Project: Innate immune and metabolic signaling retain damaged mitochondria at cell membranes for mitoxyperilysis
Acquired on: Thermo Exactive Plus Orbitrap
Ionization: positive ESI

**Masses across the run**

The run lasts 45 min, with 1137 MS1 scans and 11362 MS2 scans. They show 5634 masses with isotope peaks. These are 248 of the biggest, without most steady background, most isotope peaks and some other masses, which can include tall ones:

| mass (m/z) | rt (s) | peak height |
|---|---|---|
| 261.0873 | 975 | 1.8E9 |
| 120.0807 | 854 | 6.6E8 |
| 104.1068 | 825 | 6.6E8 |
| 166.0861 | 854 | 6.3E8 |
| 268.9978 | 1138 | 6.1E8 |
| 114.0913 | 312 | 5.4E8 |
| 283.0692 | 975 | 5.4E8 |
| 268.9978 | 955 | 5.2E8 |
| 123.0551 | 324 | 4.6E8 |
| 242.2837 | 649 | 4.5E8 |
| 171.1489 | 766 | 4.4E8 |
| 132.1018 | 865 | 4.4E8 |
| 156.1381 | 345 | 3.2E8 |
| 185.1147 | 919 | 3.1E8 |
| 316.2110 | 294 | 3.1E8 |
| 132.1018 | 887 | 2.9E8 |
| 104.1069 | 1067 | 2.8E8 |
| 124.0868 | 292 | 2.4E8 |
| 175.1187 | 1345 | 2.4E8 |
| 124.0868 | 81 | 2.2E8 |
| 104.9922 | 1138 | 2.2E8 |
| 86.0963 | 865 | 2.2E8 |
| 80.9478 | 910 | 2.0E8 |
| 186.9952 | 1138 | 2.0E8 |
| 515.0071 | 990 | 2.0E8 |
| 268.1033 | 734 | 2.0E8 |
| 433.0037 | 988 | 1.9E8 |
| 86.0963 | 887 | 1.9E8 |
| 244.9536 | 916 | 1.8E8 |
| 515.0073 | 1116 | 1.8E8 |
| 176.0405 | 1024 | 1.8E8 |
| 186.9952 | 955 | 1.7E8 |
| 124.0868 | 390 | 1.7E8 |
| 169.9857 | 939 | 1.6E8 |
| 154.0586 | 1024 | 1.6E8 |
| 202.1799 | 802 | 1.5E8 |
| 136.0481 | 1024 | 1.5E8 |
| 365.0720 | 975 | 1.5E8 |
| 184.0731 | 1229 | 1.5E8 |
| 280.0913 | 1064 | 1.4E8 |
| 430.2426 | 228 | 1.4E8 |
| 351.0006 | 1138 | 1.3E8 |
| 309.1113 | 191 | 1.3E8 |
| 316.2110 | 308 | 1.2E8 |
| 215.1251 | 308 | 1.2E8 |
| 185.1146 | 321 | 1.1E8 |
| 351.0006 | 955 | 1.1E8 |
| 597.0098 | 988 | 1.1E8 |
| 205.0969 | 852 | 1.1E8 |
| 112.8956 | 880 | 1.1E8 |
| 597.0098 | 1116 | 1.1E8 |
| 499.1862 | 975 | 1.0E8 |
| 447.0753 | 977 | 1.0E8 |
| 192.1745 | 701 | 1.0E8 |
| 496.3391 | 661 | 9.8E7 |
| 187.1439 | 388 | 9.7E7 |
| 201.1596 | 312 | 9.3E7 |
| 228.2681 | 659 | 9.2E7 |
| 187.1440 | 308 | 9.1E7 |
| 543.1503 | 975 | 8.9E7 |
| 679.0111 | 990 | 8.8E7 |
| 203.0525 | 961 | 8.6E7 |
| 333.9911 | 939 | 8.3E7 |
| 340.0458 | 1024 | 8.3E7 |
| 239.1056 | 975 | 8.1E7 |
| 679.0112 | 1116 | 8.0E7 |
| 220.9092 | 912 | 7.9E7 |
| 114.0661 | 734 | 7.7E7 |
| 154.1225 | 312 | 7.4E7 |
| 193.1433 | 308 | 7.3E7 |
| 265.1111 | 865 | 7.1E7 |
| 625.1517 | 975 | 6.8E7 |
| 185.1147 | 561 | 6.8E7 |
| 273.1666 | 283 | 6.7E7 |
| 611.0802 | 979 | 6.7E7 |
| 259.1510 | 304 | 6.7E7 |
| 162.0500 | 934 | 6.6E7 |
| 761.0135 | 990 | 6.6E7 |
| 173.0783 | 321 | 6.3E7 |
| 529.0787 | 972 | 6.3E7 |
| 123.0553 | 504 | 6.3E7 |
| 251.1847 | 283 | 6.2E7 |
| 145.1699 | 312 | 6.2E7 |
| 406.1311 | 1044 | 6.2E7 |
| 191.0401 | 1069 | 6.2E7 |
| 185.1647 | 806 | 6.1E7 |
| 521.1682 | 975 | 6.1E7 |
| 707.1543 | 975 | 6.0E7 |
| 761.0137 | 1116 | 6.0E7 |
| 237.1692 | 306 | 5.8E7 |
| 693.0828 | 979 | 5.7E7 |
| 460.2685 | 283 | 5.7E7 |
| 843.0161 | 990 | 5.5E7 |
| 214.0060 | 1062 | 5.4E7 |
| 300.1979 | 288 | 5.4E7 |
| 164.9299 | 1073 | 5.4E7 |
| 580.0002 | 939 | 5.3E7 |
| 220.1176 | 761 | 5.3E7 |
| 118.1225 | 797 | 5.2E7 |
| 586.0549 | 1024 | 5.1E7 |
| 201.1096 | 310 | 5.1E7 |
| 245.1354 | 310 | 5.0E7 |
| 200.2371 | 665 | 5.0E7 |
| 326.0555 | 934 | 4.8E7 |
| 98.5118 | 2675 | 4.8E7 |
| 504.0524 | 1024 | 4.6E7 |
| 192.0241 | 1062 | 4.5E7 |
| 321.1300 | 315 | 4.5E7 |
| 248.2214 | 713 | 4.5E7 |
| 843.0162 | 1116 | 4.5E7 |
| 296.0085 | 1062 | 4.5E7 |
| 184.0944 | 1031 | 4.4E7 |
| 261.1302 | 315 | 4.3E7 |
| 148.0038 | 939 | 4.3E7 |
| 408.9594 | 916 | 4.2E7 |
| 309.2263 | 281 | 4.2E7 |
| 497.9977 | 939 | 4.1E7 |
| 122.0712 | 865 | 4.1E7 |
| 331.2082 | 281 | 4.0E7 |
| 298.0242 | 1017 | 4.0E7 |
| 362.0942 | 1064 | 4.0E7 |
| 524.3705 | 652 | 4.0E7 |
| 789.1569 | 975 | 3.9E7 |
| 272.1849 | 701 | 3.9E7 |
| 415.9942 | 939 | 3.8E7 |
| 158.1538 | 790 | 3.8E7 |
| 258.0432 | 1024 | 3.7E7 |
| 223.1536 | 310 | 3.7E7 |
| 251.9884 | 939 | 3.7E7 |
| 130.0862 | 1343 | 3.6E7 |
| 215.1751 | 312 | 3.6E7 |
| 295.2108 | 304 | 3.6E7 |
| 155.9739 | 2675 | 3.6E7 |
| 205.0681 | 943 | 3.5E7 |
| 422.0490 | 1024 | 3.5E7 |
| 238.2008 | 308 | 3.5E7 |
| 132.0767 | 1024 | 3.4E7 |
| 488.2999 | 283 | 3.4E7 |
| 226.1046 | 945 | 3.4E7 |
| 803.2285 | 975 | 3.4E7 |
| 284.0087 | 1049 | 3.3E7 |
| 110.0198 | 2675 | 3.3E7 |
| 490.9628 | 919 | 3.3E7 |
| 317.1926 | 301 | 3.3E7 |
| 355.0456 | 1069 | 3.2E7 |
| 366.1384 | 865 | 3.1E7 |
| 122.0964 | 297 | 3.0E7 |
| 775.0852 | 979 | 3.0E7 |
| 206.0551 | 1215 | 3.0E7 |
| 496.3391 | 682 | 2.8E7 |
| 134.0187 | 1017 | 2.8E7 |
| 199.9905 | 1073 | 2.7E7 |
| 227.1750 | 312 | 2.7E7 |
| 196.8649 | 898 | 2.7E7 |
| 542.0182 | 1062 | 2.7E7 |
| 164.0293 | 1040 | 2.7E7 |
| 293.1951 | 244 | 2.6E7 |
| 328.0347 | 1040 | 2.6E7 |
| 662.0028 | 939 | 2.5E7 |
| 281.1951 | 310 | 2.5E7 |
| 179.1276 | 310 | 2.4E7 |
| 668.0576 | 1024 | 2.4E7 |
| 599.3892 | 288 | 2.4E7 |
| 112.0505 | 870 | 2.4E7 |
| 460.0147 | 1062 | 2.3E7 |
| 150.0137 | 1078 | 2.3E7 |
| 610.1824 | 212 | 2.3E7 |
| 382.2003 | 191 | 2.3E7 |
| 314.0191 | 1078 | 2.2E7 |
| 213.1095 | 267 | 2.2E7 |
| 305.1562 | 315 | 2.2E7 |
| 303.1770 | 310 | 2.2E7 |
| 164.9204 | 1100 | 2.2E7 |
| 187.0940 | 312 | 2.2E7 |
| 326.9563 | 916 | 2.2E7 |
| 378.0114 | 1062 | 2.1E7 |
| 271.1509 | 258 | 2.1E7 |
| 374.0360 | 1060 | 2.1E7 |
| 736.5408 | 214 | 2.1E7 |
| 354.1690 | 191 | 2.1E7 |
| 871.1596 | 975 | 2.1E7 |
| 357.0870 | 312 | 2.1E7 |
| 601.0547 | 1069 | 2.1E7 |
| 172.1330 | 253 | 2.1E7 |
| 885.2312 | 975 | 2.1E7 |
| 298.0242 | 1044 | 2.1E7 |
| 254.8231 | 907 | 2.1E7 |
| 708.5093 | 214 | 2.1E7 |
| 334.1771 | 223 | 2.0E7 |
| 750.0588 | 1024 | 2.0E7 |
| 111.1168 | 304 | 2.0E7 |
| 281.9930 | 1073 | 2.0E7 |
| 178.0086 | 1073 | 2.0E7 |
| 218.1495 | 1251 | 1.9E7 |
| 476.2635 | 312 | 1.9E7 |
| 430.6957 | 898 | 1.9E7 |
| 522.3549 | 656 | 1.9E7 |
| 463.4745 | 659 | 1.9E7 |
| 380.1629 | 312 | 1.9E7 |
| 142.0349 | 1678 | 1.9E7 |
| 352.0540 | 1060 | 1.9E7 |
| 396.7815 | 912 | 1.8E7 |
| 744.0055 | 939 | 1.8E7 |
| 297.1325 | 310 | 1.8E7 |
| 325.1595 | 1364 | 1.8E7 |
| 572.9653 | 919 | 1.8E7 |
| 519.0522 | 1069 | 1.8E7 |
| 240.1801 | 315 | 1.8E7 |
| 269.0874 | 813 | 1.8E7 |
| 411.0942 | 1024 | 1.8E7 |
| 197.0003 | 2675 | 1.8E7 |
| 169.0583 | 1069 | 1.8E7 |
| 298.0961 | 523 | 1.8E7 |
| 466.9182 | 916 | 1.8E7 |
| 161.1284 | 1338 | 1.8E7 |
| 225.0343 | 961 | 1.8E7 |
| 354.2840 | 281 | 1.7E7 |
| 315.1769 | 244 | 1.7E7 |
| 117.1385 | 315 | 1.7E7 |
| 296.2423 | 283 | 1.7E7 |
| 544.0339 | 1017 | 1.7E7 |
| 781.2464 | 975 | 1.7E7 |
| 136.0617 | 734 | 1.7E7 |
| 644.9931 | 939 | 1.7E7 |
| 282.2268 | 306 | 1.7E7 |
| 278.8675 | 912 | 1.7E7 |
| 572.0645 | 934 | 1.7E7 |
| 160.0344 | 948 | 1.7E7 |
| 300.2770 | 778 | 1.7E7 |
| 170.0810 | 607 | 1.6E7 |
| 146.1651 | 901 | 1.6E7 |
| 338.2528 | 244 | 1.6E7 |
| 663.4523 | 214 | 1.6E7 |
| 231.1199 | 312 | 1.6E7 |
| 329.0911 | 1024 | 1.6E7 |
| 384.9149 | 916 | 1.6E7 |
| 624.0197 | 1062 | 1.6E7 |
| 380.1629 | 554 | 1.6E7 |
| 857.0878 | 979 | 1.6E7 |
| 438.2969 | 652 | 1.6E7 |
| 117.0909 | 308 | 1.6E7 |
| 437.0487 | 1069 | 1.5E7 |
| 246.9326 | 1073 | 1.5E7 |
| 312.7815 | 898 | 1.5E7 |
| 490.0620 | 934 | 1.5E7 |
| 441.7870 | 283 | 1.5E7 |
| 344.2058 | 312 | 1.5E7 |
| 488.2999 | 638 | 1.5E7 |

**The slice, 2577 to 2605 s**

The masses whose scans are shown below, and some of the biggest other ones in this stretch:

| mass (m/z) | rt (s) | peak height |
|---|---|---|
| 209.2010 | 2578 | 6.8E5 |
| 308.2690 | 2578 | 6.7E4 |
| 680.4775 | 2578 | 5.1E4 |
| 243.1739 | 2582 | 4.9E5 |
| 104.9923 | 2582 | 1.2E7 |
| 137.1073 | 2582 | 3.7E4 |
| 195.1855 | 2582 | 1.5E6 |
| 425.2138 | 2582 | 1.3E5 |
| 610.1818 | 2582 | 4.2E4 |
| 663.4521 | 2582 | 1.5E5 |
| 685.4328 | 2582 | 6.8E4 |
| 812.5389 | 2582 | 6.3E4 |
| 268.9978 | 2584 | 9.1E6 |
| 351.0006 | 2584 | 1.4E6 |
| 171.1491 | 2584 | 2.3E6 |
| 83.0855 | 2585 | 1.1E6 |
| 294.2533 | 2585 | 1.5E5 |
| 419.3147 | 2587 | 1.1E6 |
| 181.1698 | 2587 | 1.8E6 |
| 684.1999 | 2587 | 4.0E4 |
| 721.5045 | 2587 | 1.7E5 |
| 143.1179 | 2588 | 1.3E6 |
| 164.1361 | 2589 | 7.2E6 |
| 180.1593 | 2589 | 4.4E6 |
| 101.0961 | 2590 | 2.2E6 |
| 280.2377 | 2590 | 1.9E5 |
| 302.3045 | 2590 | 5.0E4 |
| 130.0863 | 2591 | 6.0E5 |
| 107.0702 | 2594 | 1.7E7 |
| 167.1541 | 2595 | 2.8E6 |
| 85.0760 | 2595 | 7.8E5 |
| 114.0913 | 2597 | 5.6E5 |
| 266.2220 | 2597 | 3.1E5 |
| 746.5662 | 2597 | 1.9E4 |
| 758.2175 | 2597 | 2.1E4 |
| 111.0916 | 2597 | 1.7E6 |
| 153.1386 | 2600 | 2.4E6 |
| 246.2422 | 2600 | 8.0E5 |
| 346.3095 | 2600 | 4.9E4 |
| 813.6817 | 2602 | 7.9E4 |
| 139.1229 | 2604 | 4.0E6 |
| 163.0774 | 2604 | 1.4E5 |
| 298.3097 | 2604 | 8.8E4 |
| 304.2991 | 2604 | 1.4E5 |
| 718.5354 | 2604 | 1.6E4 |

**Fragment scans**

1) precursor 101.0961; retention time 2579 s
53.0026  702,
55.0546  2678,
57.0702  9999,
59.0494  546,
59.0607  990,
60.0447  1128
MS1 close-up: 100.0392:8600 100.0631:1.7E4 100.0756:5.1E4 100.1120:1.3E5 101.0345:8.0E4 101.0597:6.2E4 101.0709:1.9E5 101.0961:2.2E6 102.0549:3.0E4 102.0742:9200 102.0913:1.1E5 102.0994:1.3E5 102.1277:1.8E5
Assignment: Likely formula C6H12O ([M+H]+, ion C6H13O+). Class: Organooxygen compounds.
Annotated peaks: m/z 55.0546 C4H7+ loss of C2H6O; m/z 57.0702 C4H9+ loss of C2H4O; m/z 59.0494 C3H7O+ loss of C3H6
Candidates, with the chance of each: n-Butyl vinyl ether, C=COCCCC as [M+H]+: 16%; 2-Butoxyethanol, CCCCOCCO as [M+H-H2O]+: 4%; 1-ethenoxy-2-methylpropane, C=COCC(C)C as [M+H]+: 4%; 3-methylpentanal, CCC(C)CC=O as [M+H]+: 3%; 3,3-Dimethylbutyraldehyde, CC(C)(C)CC=O as [M+H]+: 3%; something else: 70%

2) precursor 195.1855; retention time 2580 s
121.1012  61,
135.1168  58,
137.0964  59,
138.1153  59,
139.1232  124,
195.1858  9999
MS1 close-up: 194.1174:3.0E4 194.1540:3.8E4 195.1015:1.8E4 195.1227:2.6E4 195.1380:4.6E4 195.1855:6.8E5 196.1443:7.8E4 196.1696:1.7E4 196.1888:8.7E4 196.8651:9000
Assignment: Composition C12H23N2+; not identified further.
Annotated peaks: m/z 121.1012 C9H13+ loss of C3H10N2; m/z 135.1168 C10H15+ loss of C2H8N2; m/z 139.1232 C8H15N2+ loss of C4H8; m/z 195.1858 precursor

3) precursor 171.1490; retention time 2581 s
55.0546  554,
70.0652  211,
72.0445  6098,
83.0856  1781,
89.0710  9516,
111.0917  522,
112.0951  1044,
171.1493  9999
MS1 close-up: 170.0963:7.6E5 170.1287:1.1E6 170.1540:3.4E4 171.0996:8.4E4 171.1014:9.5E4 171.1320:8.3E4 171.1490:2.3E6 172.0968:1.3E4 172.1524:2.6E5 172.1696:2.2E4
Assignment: Likely formula C9H18N2O ([M+H]+, ion C9H19N2O+).
Annotated peaks: m/z 55.0546 C4H7+; m/z 72.0445 C3H6NO+ loss of C6H13N; m/z 83.0856 C6H11+ loss of C3H8N2O; m/z 89.0710 C3H9N2O+ loss of C6H10; m/z 111.0917 C6H11N2+ loss of C3H8O; m/z 171.1493 precursor
Candidates for C9H18N2O [M+H]+, with the chance of each: 3-Cyclohexyl-1,1-dimethylurea, CN(C)C(=O)NC1CCCCC1: 28%; something else: 72%

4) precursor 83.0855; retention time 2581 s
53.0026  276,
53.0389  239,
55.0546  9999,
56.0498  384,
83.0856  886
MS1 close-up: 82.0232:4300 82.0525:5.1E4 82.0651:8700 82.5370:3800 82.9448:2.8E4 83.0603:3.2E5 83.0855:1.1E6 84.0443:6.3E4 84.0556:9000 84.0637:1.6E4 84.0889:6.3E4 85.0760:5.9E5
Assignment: Composition C6H11+; not identified further.
Annotated peaks: m/z 55.0546 C4H7+ loss of C2H4; m/z 83.0856 precursor

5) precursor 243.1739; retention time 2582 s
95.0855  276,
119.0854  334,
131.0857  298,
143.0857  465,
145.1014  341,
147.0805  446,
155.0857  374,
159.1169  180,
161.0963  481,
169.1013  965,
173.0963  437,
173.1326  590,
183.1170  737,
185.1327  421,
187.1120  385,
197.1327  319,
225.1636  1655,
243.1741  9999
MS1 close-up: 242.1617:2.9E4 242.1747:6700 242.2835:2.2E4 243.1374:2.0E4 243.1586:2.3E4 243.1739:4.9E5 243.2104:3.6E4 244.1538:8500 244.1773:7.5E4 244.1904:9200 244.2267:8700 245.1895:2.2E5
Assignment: Composition C17H23O+; not identified further.
Annotated peaks: m/z 95.0855 C7H11+; m/z 119.0854 C9H11+; m/z 131.0857 C10H11+; m/z 143.0857 C11H11+; m/z 145.1014 C11H13+ loss of C6H10O; m/z 147.0805 C10H11O+ loss of C7H12; m/z 155.0857 C12H11+ loss of C5H12O; m/z 159.1169 C12H15+ loss of C5H8O; m/z 161.0963 C11H13O+ loss of C6H10; m/z 169.1013 C13H13+ loss of C4H10O; m/z 173.0963 C12H13O+ loss of C5H10; m/z 173.1326 C13H17+ loss of C4H6O; m/z 183.1170 C14H15+ loss of C3H8O; m/z 185.1327 C14H17+ loss of C3H6O; m/z 187.1120 C13H15O+ loss of C4H8; m/z 197.1327 C15H17+ loss of C2H6O; m/z 225.1636 C17H21+ loss of H2O; m/z 243.1741 precursor
Candidates, with the chance of each: falcarindiol, C=CC(O)C#CC#CC(O)C=CCCCCCCC as [M+H-H2O]+: 8%; 1,1,4a,6-tetramethyl-2,3,4,9a-tetrahydrofluoren-9-one, Cc1ccc2c(c1)C1(C)CCCC(C)(C)C1C2=O as [M+H]+: 5%; something else: 87%

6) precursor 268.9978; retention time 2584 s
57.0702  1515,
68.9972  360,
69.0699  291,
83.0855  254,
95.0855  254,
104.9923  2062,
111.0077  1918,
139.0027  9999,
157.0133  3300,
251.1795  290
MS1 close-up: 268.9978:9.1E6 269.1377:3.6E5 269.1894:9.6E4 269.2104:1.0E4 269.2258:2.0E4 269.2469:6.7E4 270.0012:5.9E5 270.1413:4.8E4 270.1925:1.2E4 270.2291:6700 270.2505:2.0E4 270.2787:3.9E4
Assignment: Fragments with one fitting formula: 111.0077 C5H3O3+, 57.0702 C4H9+. Formula candidates: C6H10N2O6PS+ 0.25; C7H11O7P2+ 0.15. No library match.

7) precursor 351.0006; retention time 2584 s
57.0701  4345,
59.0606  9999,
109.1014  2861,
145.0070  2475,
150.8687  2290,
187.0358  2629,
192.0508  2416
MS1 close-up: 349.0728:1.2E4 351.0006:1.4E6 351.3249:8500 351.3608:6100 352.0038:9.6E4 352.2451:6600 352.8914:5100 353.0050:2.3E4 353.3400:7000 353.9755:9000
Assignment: Fragments with one fitting formula: 109.1014 C8H13+, 59.0606 C2H7N2+, 57.0701 C4H9+. No confident formula. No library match.

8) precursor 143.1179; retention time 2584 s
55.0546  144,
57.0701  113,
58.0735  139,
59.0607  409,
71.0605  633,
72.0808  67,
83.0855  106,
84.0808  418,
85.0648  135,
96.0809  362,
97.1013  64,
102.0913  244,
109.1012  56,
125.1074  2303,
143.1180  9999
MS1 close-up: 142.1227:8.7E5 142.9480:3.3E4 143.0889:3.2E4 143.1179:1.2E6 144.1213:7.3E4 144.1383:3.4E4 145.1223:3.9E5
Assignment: Composition C7H15N2O+; not identified further.
Annotated peaks: m/z 55.0546 C4H7+ loss of C3H8N2O; m/z 57.0701 C4H9+ loss of C3H6N2O; m/z 59.0607 C2H7N2+ loss of C5H8O; m/z 71.0605 C3H7N2+ loss of C4H8O; m/z 83.0855 C6H11+ loss of CH4N2O; m/z 84.0808 C5H10N+ loss of C2H5NO; m/z 85.0648 C5H9O+ loss of C2H6N2; m/z 96.0809 C6H10N+ loss of CH5NO; m/z 102.0913 C5H12NO+ loss of C2H3N; m/z 125.1074 C7H13N2+ loss of H2O; m/z 143.1180 precursor

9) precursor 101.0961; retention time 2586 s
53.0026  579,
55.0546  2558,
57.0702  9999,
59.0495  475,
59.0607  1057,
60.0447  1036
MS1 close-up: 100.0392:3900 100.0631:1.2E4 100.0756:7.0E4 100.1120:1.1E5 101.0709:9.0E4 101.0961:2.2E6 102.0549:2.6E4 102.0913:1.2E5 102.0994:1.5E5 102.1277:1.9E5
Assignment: Likely formula C6H12O ([M+H]+, ion C6H13O+). Class: Organooxygen compounds.
Annotated peaks: m/z 55.0546 C4H7+ loss of C2H6O; m/z 57.0702 C4H9+ loss of C2H4O; m/z 59.0495 C3H7O+ loss of C3H6
Candidates, with the chance of each: n-Butyl vinyl ether, C=COCCCC as [M+H]+: 16%; 2-Butoxyethanol, CCCCOCCO as [M+H-H2O]+: 4%; 1-ethenoxy-2-methylpropane, C=COCC(C)C as [M+H]+: 4%; 3-methylpentanal, CCC(C)CC=O as [M+H]+: 3%; 3,3-Dimethylbutyraldehyde, CC(C)(C)CC=O as [M+H]+: 3%; something else: 70%

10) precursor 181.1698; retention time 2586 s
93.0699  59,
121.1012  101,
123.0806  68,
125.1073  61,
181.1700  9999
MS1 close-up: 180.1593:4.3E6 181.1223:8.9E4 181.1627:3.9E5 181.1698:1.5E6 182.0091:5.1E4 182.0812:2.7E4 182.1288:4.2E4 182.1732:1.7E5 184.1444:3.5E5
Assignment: Composition C11H21N2+; not identified further.
Annotated peaks: m/z 93.0699 C7H9+ loss of C4H12N2; m/z 121.1012 C9H13+ loss of C2H8N2; m/z 125.1073 C7H13N2+ loss of C4H8; m/z 181.1700 precursor

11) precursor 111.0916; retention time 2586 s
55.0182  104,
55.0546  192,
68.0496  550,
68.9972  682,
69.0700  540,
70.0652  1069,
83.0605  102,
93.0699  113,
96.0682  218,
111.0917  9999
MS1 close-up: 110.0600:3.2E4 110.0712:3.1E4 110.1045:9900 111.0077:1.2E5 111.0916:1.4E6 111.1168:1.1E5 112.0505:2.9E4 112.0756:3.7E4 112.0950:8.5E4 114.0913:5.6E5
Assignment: Composition C6H11N2+; not identified further.
Annotated peaks: m/z 55.0546 C4H7+ loss of C2H4N2; m/z 68.0496 C4H6N+ loss of C2H5N; m/z 69.0700 C5H9+ loss of CH2N2; m/z 70.0652 C4H8N+ loss of C2H3N; m/z 83.0605 C4H7N2+ loss of C2H4; m/z 111.0917 precursor

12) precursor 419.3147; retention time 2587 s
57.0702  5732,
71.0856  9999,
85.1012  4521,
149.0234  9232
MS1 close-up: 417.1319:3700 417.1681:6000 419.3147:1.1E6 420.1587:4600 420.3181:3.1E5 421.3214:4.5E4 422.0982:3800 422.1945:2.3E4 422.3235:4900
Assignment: Level 4: C26H43O4+.
Annotated peaks: m/z 57.0702 C4H9+; m/z 71.0856 C5H11+; m/z 85.1012 C6H13+; m/z 149.0234 C8H5O3+

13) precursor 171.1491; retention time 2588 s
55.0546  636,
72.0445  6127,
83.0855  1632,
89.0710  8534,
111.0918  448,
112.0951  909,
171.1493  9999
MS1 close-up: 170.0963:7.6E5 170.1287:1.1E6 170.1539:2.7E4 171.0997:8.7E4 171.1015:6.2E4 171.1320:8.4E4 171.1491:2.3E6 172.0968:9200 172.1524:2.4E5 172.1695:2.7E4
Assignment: Likely formula C9H18N2O ([M+H]+, ion C9H19N2O+).
Annotated peaks: m/z 55.0546 C4H7+; m/z 72.0445 C3H6NO+ loss of C6H13N; m/z 83.0855 C6H11+ loss of C3H8N2O; m/z 89.0710 C3H9N2O+ loss of C6H10; m/z 111.0918 C6H11N2+ loss of C3H8O; m/z 171.1493 precursor
Candidates for C9H18N2O [M+H]+, with the chance of each: 3-Cyclohexyl-1,1-dimethylurea, CN(C)C(=O)NC1CCCCC1: 28%; something else: 72%

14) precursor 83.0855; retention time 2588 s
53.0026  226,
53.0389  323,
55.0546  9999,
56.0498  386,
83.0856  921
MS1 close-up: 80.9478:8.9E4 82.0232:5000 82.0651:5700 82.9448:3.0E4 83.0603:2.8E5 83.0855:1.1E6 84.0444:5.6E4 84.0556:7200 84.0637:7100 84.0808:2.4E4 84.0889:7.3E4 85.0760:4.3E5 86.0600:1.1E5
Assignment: Composition C6H11+; not identified further.
Annotated peaks: m/z 55.0546 C4H7+ loss of C2H4; m/z 83.0856 precursor

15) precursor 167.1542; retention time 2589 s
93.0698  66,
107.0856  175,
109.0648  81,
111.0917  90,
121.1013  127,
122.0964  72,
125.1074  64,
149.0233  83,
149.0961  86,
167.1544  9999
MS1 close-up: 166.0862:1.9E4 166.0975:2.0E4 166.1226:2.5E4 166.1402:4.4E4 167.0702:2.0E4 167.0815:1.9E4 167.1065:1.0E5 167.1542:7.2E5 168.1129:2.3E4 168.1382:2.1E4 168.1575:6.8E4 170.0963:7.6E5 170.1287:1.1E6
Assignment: Composition C10H19N2+; not identified further.
Annotated peaks: m/z 93.0698 C7H9+ loss of C3H10N2; m/z 107.0856 C8H11+ loss of C2H8N2; m/z 111.0917 C6H11N2+ loss of C4H8; m/z 121.1013 C9H13+ loss of CH6N2; m/z 122.0964 C8H12N+ loss of C2H7N; m/z 125.1074 C7H13N2+ loss of C3H6; m/z 167.1544 precursor

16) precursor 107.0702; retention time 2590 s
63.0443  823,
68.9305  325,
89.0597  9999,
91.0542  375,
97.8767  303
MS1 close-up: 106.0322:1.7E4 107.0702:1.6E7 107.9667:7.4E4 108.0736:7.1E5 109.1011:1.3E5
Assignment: [M+H]+ of C4H10O3, probably Diethylene glycol, OCCOCCO.
Annotated peaks: m/z 63.0443 C2H7O2+ loss of C2H4O; m/z 89.0597 C4H9O2+ loss of H2O
Candidates for C4H10O3 [M+H]+, with the chance of each: Diethylene glycol, OCCOCCO: 71%; something else: 29%

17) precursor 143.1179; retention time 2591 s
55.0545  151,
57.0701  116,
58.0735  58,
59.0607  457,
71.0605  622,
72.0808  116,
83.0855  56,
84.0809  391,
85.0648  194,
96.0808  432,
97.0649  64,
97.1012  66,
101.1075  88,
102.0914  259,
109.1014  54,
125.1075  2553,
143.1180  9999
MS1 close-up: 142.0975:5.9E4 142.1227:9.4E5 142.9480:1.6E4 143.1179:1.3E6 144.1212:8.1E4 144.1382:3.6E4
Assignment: Composition C7H15N2O+; not identified further.
Annotated peaks: m/z 55.0545 C4H7+ loss of C3H8N2O; m/z 57.0701 C4H9+ loss of C3H6N2O; m/z 59.0607 C2H7N2+ loss of C5H8O; m/z 71.0605 C3H7N2+ loss of C4H8O; m/z 72.0808 C4H10N+ loss of C3H5NO; m/z 84.0809 C5H10N+ loss of C2H5NO; m/z 85.0648 C5H9O+ loss of C2H6N2; m/z 96.0808 C6H10N+ loss of CH5NO; m/z 102.0914 C5H12NO+ loss of C2H3N; m/z 125.1075 C7H13N2+ loss of H2O; m/z 143.1180 precursor

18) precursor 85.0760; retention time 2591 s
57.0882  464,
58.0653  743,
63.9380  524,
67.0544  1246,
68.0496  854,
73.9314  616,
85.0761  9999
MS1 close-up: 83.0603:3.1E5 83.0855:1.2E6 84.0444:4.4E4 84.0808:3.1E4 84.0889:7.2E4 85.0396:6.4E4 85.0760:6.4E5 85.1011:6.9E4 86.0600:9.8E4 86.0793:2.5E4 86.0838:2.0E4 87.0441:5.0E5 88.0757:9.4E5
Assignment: Likely formula C4H8N2 ([M+H]+, ion C4H9N2+).

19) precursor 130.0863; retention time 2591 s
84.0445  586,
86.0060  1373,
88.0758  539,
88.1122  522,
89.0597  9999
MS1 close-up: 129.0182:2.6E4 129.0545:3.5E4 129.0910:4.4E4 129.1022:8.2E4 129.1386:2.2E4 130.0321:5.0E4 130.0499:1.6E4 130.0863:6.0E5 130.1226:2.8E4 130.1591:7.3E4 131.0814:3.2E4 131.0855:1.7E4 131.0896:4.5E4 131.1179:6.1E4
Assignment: Composition C6H12NO2+; not identified further.
Annotated peaks: m/z 84.0445 C4H6NO+ loss of C2H6O; m/z 88.0758 C4H10NO+ loss of C2H2O; m/z 89.0597 C4H9O2+ loss of C2H3N

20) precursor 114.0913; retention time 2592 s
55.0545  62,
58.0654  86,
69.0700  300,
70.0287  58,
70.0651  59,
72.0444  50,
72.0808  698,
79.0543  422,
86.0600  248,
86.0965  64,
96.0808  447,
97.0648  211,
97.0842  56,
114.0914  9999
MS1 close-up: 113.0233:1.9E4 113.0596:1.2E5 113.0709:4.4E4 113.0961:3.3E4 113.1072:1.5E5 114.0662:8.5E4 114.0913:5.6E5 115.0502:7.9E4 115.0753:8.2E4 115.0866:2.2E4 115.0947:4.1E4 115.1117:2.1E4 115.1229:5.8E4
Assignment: Composition C6H12NO+; not identified further.
Annotated peaks: m/z 55.0545 C4H7+ loss of C2H5NO; m/z 58.0654 C3H8N+ loss of C3H4O; m/z 69.0700 C5H9+ loss of CH3NO; m/z 70.0287 C3H4NO+ loss of C3H8; m/z 70.0651 C4H8N+ loss of C2H4O; m/z 72.0444 C3H6NO+ loss of C3H6; m/z 72.0808 C4H10N+ loss of C2H2O; m/z 79.0543 C6H7+ loss of H2O + NH3; m/z 86.0600 C4H8NO+ loss of C2H4; m/z 86.0965 C5H12N+ loss of CO; m/z 96.0808 C6H10N+ loss of H2O; m/z 97.0648 C6H9O+ loss of NH3; m/z 114.0914 precursor

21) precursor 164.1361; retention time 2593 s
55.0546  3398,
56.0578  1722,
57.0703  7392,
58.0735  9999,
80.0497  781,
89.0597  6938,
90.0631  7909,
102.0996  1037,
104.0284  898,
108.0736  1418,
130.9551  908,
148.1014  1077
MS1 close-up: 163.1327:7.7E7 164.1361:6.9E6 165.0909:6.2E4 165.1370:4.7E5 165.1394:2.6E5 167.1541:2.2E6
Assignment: Mass differences fit C4H8 to 108.0736. No confident formula. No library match.

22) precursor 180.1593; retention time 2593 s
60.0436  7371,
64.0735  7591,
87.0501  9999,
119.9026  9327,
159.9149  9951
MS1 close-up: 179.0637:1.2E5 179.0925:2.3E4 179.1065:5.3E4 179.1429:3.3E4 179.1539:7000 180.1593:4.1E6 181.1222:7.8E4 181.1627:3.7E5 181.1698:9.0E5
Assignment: Tentative composition C8H22NO3+.

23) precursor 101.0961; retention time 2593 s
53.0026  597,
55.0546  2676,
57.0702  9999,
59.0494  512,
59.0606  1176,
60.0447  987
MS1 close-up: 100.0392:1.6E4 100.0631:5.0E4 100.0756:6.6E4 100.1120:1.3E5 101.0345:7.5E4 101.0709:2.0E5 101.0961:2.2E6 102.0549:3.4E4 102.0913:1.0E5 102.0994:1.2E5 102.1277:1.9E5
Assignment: Likely formula C6H12O ([M+H]+, ion C6H13O+). Class: Organooxygen compounds.
Annotated peaks: m/z 55.0546 C4H7+ loss of C2H6O; m/z 57.0702 C4H9+ loss of C2H4O; m/z 59.0494 C3H7O+ loss of C3H6
Candidates, with the chance of each: n-Butyl vinyl ether, C=COCCCC as [M+H]+: 16%; 2-Butoxyethanol, CCCCOCCO as [M+H-H2O]+: 4%; 1-ethenoxy-2-methylpropane, C=COCC(C)C as [M+H]+: 4%; 3-methylpentanal, CCC(C)CC=O as [M+H]+: 3%; 3,3-Dimethylbutyraldehyde, CC(C)(C)CC=O as [M+H]+: 3%; something else: 70%

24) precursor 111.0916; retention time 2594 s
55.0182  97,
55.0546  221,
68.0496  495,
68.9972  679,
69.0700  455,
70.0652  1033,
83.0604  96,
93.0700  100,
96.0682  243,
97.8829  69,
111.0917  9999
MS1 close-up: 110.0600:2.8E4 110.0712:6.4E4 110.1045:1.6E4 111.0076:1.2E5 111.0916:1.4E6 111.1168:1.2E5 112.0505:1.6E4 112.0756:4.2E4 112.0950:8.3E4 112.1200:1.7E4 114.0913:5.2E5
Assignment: Composition C6H11N2+; not identified further.
Annotated peaks: m/z 55.0546 C4H7+ loss of C2H4N2; m/z 68.0496 C4H6N+ loss of C2H5N; m/z 69.0700 C5H9+ loss of CH2N2; m/z 70.0652 C4H8N+ loss of C2H3N; m/z 83.0604 C4H7N2+ loss of C2H4; m/z 111.0917 precursor

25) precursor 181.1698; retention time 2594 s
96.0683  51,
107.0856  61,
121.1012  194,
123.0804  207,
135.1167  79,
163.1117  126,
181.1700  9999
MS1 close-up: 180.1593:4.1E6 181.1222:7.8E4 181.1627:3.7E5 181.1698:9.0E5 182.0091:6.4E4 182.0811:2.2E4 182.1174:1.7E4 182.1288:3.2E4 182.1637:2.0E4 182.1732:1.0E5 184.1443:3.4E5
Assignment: Composition C11H21N2+; not identified further. A better scan would help confirm this.
Annotated peaks: m/z 107.0856 C8H11+ loss of C3H10N2; m/z 121.1012 C9H13+ loss of C2H8N2; m/z 135.1167 C10H15+ loss of CH6N2; m/z 181.1700 precursor

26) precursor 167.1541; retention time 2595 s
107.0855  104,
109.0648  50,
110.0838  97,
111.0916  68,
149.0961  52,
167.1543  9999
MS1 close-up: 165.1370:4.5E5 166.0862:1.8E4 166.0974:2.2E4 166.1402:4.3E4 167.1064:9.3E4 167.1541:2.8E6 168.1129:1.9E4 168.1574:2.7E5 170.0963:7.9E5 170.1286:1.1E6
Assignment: Composition C10H19N2+; not identified further.
Annotated peaks: m/z 107.0855 C8H11+ loss of C2H8N2; m/z 111.0916 C6H11N2+ loss of C4H8; m/z 167.1543 precursor

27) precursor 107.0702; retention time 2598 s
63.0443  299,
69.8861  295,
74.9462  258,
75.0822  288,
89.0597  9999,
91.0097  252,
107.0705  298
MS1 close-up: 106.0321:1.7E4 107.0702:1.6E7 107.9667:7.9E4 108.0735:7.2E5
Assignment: Likely formula C4H10O3 ([M+H]+, ion C4H11O3+).
Annotated peaks: m/z 89.0597 C4H9O2+ loss of H2O; m/z 107.0705 precursor

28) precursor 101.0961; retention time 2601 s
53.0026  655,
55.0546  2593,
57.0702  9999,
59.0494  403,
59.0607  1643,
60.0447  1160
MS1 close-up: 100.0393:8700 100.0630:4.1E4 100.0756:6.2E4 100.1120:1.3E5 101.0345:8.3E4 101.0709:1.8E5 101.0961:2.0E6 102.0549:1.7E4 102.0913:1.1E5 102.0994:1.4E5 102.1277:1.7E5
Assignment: Likely formula C6H12O ([M+H]+, ion C6H13O+).
Annotated peaks: m/z 55.0546 C4H7+ loss of C2H6O; m/z 57.0702 C4H9+ loss of C2H4O; m/z 59.0494 C3H7O+ loss of C3H6
Candidates, with the chance of each: n-Butyl vinyl ether, C=COCCCC as [M+H]+: 16%; 2-Butoxyethanol, CCCCOCCO as [M+H-H2O]+: 4%; 1-ethenoxy-2-methylpropane, C=COCC(C)C as [M+H]+: 4%; 3-methylpentanal, CCC(C)CC=O as [M+H]+: 3%; 3,3-Dimethylbutyraldehyde, CC(C)(C)CC=O as [M+H]+: 3%; something else: 70%

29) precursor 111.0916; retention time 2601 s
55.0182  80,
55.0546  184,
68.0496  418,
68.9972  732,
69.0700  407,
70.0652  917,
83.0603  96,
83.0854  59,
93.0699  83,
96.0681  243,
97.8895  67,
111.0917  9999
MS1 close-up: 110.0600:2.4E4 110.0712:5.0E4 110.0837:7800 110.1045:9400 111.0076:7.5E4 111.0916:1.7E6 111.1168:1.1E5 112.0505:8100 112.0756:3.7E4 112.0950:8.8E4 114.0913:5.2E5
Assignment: Composition C6H11N2+; not identified further.
Annotated peaks: m/z 55.0546 C4H7+ loss of C2H4N2; m/z 68.0496 C4H6N+ loss of C2H5N; m/z 69.0700 C5H9+ loss of CH2N2; m/z 70.0652 C4H8N+ loss of C2H3N; m/z 83.0603 C4H7N2+ loss of C2H4; m/z 111.0917 precursor

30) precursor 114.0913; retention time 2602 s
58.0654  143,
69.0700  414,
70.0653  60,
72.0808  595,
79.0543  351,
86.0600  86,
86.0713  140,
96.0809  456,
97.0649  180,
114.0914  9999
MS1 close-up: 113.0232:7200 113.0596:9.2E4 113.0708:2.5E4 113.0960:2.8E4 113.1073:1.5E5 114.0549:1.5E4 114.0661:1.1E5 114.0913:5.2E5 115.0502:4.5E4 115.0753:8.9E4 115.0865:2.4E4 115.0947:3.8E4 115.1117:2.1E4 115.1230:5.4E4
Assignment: Composition C6H12NO+; not identified further.
Annotated peaks: m/z 58.0654 C3H8N+ loss of C3H4O; m/z 69.0700 C5H9+ loss of CH3NO; m/z 70.0653 C4H8N+ loss of C2H4O; m/z 72.0808 C4H10N+ loss of C2H2O; m/z 79.0543 C6H7+ loss of H2O + NH3; m/z 86.0600 C4H8NO+ loss of C2H4; m/z 96.0809 C6H10N+ loss of H2O; m/z 97.0649 C6H9O+ loss of NH3; m/z 114.0914 precursor

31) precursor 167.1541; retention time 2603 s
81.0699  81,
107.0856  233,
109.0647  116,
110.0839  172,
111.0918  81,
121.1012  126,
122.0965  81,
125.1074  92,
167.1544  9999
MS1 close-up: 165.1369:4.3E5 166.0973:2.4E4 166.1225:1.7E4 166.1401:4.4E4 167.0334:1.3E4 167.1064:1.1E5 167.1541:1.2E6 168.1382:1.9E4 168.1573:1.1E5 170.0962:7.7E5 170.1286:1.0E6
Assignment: Composition C10H19N2+; not identified further.
Annotated peaks: m/z 81.0699 C6H9+ loss of C4H10N2; m/z 107.0856 C8H11+ loss of C2H8N2; m/z 111.0918 C6H11N2+ loss of C4H8; m/z 121.1012 C9H13+ loss of CH6N2; m/z 122.0965 C8H12N+ loss of C2H7N; m/z 125.1074 C7H13N2+ loss of C3H6; m/z 167.1544 precursor

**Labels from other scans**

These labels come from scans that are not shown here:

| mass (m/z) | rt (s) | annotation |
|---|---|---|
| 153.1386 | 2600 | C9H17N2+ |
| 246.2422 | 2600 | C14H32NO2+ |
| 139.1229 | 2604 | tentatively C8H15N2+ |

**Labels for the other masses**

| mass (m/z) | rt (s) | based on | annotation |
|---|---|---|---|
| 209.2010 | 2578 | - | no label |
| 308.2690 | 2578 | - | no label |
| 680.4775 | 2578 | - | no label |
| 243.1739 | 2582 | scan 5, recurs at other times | C17H23O+ (perhaps background, or a peak's tail) |
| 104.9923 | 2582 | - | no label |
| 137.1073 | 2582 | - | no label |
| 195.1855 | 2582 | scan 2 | C12H23N2+ |
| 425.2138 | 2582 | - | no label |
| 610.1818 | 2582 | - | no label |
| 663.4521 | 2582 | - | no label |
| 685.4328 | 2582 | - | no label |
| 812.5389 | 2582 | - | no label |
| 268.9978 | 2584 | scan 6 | no label |
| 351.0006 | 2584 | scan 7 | no label |
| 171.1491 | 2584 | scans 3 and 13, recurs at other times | probably C9H18N2O [M+H]+ (perhaps background, or a peak's tail) |
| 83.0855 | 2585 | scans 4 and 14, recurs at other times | C6H11+ (perhaps background, or a peak's tail) |
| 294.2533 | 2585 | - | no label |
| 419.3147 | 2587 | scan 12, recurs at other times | C26H43O4+ (perhaps background, or a peak's tail) |
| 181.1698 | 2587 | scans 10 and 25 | C11H21N2+ |
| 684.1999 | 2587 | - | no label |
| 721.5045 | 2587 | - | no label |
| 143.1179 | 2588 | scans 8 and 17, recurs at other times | C7H15N2O+ (perhaps background, or a peak's tail) |
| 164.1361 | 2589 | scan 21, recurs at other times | no label (perhaps background, or a peak's tail) |
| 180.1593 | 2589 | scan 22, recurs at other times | tentatively C8H22NO3+ (perhaps background, or a peak's tail) |
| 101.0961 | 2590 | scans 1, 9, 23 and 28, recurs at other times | probably C6H12O [M+H]+ (perhaps background, or a peak's tail) |
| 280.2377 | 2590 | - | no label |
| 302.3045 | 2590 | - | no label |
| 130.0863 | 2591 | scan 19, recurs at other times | C6H12NO2+ (perhaps background, or a peak's tail) |
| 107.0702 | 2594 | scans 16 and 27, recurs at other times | likely Diethylene glycol, C4H10O3 [M+H]+, usually a lab contaminant (perhaps background, or a peak's tail) |
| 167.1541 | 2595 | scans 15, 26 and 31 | C10H19N2+ |
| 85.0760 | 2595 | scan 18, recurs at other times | probably C4H8N2 [M+H]+ (perhaps background, or a peak's tail) |
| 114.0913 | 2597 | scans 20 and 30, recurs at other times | C6H12NO+ (perhaps background, or a peak's tail) |
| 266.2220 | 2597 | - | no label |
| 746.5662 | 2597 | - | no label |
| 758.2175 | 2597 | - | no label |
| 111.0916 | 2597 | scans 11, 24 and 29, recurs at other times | C6H11N2+ (perhaps background, or a peak's tail) |
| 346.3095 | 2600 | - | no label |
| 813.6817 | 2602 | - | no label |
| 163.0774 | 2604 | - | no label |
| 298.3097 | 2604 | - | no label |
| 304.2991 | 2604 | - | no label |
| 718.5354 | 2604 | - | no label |